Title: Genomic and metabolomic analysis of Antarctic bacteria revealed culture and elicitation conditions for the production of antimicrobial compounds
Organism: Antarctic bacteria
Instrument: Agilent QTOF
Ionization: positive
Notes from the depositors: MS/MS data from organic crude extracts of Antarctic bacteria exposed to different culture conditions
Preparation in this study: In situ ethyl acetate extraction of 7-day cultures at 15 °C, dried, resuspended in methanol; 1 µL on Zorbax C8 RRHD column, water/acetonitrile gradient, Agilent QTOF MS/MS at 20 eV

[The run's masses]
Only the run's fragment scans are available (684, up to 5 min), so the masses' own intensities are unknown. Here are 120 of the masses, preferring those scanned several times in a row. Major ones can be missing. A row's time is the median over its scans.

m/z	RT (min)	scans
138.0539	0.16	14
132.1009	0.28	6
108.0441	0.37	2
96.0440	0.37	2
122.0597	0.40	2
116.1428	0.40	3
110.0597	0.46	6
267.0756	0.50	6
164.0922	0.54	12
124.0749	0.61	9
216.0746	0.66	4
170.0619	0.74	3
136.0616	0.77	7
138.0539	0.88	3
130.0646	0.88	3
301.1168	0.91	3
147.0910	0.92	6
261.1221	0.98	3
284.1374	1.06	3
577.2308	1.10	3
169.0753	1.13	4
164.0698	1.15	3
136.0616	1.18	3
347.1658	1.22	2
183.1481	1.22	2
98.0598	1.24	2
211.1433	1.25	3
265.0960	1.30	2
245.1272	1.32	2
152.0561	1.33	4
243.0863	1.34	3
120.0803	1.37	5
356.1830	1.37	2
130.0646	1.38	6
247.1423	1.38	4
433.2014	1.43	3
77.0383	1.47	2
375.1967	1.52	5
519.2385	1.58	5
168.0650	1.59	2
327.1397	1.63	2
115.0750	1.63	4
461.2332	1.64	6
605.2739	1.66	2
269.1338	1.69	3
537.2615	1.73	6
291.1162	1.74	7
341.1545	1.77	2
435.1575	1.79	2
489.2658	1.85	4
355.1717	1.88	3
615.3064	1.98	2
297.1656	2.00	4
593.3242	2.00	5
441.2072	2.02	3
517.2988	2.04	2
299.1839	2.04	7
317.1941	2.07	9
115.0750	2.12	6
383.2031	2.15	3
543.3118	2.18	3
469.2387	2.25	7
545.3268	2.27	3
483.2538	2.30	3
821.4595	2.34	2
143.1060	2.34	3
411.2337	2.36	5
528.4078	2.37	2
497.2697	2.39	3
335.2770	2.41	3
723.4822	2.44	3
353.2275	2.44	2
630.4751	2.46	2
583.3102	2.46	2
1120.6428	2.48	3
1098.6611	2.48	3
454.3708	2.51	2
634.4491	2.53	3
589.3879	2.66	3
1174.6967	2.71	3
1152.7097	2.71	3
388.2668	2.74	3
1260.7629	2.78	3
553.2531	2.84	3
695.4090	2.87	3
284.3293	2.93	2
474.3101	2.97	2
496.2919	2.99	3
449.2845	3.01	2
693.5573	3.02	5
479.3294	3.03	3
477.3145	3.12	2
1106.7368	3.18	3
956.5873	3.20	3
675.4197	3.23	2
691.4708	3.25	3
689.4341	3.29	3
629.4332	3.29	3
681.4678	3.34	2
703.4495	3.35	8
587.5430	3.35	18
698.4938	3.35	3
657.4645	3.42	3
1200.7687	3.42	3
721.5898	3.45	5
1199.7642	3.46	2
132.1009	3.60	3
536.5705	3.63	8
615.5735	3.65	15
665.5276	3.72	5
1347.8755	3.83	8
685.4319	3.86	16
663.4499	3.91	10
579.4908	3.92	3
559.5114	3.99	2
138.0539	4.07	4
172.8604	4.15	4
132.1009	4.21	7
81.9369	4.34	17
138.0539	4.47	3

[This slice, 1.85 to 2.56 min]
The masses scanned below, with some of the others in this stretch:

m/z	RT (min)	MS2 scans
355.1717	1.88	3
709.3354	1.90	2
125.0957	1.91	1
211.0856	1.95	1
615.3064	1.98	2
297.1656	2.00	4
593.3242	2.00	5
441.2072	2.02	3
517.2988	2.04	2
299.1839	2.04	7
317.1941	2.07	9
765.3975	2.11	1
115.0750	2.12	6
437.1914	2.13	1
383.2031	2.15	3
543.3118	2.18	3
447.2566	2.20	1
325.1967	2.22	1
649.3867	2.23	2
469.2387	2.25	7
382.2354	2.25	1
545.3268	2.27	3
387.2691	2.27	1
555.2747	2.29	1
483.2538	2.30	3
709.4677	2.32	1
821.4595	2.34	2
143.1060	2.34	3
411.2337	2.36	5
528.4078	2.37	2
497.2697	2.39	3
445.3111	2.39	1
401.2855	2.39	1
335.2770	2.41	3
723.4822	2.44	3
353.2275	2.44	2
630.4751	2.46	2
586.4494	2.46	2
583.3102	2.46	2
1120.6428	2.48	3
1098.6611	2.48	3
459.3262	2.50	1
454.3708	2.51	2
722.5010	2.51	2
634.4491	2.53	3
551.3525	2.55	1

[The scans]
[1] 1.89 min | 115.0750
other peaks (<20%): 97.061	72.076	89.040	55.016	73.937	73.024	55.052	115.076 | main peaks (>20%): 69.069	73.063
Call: C6H11O2+; most likely C6H10O2 as [M+H]+. No structure assigned. Likely class: Lactones.
Assigned peaks: 115.076: C6H11O2+ (precursor); 73.063: C4H9O+ (C2H2O lost); 69.069: C5H9+ (CH2O2 lost); 55.016: C3H3O+ (C3H8O lost)

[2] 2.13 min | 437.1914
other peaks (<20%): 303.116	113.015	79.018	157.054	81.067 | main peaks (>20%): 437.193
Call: C24H30NaO6+; most likely C24H30O6 as [M+Na]+. No structure assigned. This ion alone may not settle the call.
Assigned peaks: 437.193: C24H30NaO6+ (precursor); 79.018: C5H3O+

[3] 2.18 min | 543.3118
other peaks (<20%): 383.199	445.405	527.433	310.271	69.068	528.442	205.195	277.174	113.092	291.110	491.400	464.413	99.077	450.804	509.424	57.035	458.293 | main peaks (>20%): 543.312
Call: By mass alone: 69.068 C5H9+, 57.035 C3H5O+.

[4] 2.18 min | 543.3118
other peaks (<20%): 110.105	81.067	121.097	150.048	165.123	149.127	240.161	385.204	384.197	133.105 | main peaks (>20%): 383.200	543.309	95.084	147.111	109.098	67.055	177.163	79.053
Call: By mass alone: 147.111 C6H15N2O2+, 67.055 C5H7+.

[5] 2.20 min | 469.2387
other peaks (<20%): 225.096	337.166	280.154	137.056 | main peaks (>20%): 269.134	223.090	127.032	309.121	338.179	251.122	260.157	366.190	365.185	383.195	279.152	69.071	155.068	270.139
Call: By mass alone: 69.071 C5H9+.

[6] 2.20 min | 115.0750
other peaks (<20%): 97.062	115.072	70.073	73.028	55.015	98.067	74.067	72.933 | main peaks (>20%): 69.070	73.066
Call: C6H11O2+; most likely C6H10O2 as [M+H]+. No structure assigned. Likely class: Lactones. This scan alone may not settle the call.
Chance of each structure for C6H10O2 [M+H]+: Caprolactone, O=C1CCCCCO1, p=34%; 5-Hexanolide, CC1CCCC(=O)O1, p=6%; Gamma-Caprolactone, CCC1CCC(=O)O1, p=5%; something else, p=55%
Assigned peaks: 73.028: C3H5O2+ (C3H6 lost); 69.070: C5H9+ (CH2O2 lost)

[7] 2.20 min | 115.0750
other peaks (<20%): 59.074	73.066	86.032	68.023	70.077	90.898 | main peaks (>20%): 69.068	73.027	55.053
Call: C6H11O2+; most likely C6H10O2 as [M+H]+. No structure assigned.
Chance of each structure for C6H10O2 [M+H]+: Caprolactone, O=C1CCCCCO1, p=38%; 5-Hexanolide, CC1CCCC(=O)O1, p=7%; Gamma-Caprolactone, CCC1CCC(=O)O1, p=5%; something else, p=50%
Assigned peaks: 73.027: C3H5O2+ (C3H6 lost); 69.068: C5H9+ (CH2O2 lost); 55.053: C4H7+ (C2H4O2 lost)

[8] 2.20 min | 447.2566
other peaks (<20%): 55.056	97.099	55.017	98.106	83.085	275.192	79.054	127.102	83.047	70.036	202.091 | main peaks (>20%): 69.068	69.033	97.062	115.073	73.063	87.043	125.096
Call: Tentative composition C22H39O9+.
Assigned peaks: 125.096: C8H13O+; 115.073: C6H11O2+; 87.043: C4H7O2+; 83.085: C6H11+; 83.047: C5H7O+; 79.054: C6H7+; 69.068: C5H9+; 69.033: C4H5O+; 55.017: C3H3O+

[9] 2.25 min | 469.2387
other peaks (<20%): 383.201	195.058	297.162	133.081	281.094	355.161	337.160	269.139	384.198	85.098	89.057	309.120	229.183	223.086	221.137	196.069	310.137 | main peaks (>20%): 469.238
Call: Tentative composition C22H38NaO9+. The call may need more than this one scan.

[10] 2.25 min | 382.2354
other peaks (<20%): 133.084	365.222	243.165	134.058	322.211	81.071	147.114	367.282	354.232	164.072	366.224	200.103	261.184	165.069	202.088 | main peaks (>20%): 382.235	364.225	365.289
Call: Tentative composition C24H32NO3+. This scan alone may not settle the call.

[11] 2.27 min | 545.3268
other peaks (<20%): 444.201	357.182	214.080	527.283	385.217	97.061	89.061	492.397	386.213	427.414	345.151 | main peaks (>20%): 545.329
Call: Tentative composition C26H50NaO10+. This ion alone may not settle the call.

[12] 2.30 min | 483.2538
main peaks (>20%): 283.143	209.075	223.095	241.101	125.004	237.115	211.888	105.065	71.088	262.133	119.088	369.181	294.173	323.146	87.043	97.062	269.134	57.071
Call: By mass alone: 87.043 C4H7O2+, 57.071 C4H9+.

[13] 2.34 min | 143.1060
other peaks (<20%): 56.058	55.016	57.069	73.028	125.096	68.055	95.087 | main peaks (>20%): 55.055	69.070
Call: Tentatively CCCC1CCCC(=O)O1 (C8H14O2, [M+H]+).
Chance of each structure for C8H14O2 [M+H]+: CCCC1CCCC(=O)O1, p=59%; something else, p=41%
Assigned peaks: 125.096: C8H13O+ (H2O lost); 73.028: C3H5O2+ (C5H10 lost); 69.070: C5H9+ (C3H6O2 lost); 57.069: C4H9+ (C4H6O2 lost); 55.055: C4H7+ (C4H8O2 lost)

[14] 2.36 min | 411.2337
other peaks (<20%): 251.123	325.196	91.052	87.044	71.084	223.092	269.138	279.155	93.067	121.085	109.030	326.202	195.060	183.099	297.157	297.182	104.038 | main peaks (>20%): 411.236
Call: By mass alone: 121.085 C5H13O3+, 87.044 C4H7O2+.

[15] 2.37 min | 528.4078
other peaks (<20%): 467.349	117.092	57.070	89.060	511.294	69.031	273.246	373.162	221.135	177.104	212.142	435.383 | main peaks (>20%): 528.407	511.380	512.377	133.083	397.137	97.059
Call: Tentative composition C26H58NO9+.
Assigned peaks: 528.407: C26H58NO9+ (precursor); 512.377: C25H54NO9+ (CH4 lost); 511.380: C26H55O9+ (NH3 lost); 212.142: C15H18N+; 117.092: C6H13O2+; 89.060: C4H9O2+; 57.070: C4H9+

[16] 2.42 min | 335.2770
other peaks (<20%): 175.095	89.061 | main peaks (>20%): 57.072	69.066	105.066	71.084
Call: Tentative composition C18H39O5+. This scan alone may not settle the call. Some main peaks are unassigned, so the spectrum may be mixed.

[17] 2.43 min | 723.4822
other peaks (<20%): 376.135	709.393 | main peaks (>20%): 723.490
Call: Tentative composition C35H72NaO13+. This ion alone may not settle the call.

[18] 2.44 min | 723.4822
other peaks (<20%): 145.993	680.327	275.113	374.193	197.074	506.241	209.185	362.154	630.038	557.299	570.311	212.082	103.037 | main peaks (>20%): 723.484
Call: Composition C35H72NaO13+; not identified further. This ion alone may not settle the call.

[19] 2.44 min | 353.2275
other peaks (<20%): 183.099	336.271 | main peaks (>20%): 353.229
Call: Tentative composition C18H34NaO5+. This ion alone may not settle the call.
Assigned peaks: 353.229: C18H34NaO5+ (precursor); 183.099: C8H16NaO3+ (C10H18O2 lost)

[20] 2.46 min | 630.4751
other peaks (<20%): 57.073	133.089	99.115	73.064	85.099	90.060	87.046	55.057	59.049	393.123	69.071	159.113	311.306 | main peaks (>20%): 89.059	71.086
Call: [M+NH4]+ of C31H64O11; a weak lead is CCCCCCCCCCCOCCOCCOCCOCCOCCOCCOCCOCCOCCOCCO or something close to it.
Assigned peaks: 99.115: C7H15+; 89.059: C4H9O2+; 73.064: C4H9O+; 71.086: C5H11+; 59.049: C3H7O+

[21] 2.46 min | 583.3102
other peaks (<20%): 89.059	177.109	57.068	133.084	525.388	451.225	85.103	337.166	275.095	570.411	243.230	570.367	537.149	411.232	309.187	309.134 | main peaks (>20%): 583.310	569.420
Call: Tentative composition C30H47O11+. This scan alone may not settle the call.

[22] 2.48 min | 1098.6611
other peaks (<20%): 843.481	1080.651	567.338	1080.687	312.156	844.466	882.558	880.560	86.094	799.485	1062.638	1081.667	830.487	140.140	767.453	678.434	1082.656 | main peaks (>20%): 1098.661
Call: Mass differences fit H2O to 1080.651, 2 H2O to 1062.638.

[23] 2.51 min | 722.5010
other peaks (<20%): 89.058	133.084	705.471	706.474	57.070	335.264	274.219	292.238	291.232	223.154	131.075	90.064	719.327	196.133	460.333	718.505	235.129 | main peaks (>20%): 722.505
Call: Tentative composition C37H72NO12+.
Assigned peaks: 722.505: C37H72NO12+ (precursor); 706.474: C36H68NO12+ (CH4 lost); 705.471: C37H69O12+ (NH3 lost); 291.232: C19H31O2+; 223.154: C10H23O5+; 196.133: C11H18NO2+; 89.058: C4H9O2+; 57.070: C4H9+

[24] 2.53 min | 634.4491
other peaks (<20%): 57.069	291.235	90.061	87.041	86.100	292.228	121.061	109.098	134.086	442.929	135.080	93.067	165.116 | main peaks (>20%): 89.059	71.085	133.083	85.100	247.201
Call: [M+NH4]+ of C33H60O10, probably Nonoxynol-9, CCCCCCCCCc1ccc(OCCOCCOCCOCCOCCOCCOCCOCCOCCO)cc1. Likely class: Phenol ethers. This scan alone may not settle the call.
Chance of each structure for C33H60O10 [M+NH4]+: Nonoxynol-9, CCCCCCCCCc1ccc(OCCOCCOCCOCCOCCOCCOCCOCCOCCO)cc1, p=81%; something else, p=19%
Assigned peaks: 292.228: C18H30NO2+; 135.080: C9H11O+; 89.059: C4H9O2+ (piece *CCOCCO); 85.100: C6H13+ (piece *CCCCCC); 71.085: C5H11+ (piece *CCCCC); 57.069: C4H9+ (piece *CCCC)

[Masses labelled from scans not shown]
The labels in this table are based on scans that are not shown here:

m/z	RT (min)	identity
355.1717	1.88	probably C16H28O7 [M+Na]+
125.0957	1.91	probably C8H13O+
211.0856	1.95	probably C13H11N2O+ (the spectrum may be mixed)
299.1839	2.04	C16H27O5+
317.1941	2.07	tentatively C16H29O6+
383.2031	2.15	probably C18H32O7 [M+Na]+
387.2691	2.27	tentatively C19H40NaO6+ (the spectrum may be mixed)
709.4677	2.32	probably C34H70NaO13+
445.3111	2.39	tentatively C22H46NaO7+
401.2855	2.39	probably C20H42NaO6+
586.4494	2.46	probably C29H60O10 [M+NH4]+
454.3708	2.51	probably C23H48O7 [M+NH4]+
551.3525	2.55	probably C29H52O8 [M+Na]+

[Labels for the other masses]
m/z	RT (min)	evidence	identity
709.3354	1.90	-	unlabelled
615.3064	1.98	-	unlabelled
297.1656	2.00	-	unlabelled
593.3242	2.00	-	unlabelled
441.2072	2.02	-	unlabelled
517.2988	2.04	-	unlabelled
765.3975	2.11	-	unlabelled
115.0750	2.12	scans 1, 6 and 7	probably C6H10O2 [M+H]+
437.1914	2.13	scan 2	probably C24H30O6 [M+Na]+
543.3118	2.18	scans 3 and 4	unlabelled
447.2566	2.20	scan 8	tentatively C22H39O9+
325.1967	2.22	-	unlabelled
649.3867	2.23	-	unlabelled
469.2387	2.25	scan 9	tentatively C22H38NaO9+
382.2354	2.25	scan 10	tentatively C24H32NO3+
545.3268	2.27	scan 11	tentatively C26H50NaO10+
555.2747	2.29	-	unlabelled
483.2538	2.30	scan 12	unlabelled
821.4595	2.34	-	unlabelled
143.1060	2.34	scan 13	tentatively CCCC1CCCC(=O)O1, C8H14O2 [M+H]+
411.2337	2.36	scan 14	unlabelled
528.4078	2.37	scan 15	tentatively C26H58NO9+
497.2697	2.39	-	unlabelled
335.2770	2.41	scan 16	tentatively C18H39O5+ (the spectrum may be mixed)
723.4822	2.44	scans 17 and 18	tentatively C35H72NaO13+
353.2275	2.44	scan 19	tentatively C18H34NaO5+
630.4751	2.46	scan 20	tentatively CCCCCCCCCCCOCCOCCOCCOCCOCCOCCOCCOCCOCCOCCO or an isomer, C31H64O11 [M+NH4]+, usually a lab contaminant
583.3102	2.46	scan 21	tentatively C30H47O11+
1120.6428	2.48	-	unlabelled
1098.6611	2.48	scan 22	unlabelled
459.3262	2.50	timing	probably [M+Na]+ of the molecule that gives 454.3708 (C23H48O7)
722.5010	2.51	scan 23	tentatively C37H72NO12+
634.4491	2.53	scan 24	likely Nonoxynol-9, C33H60O10 [M+NH4]+, usually a lab contaminant

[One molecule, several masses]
- At 2.51 min, 2 masses probably come from one molecule, C23H48O7: 454.3708 [M+NH4]+ and 459.3262 [M+Na]+.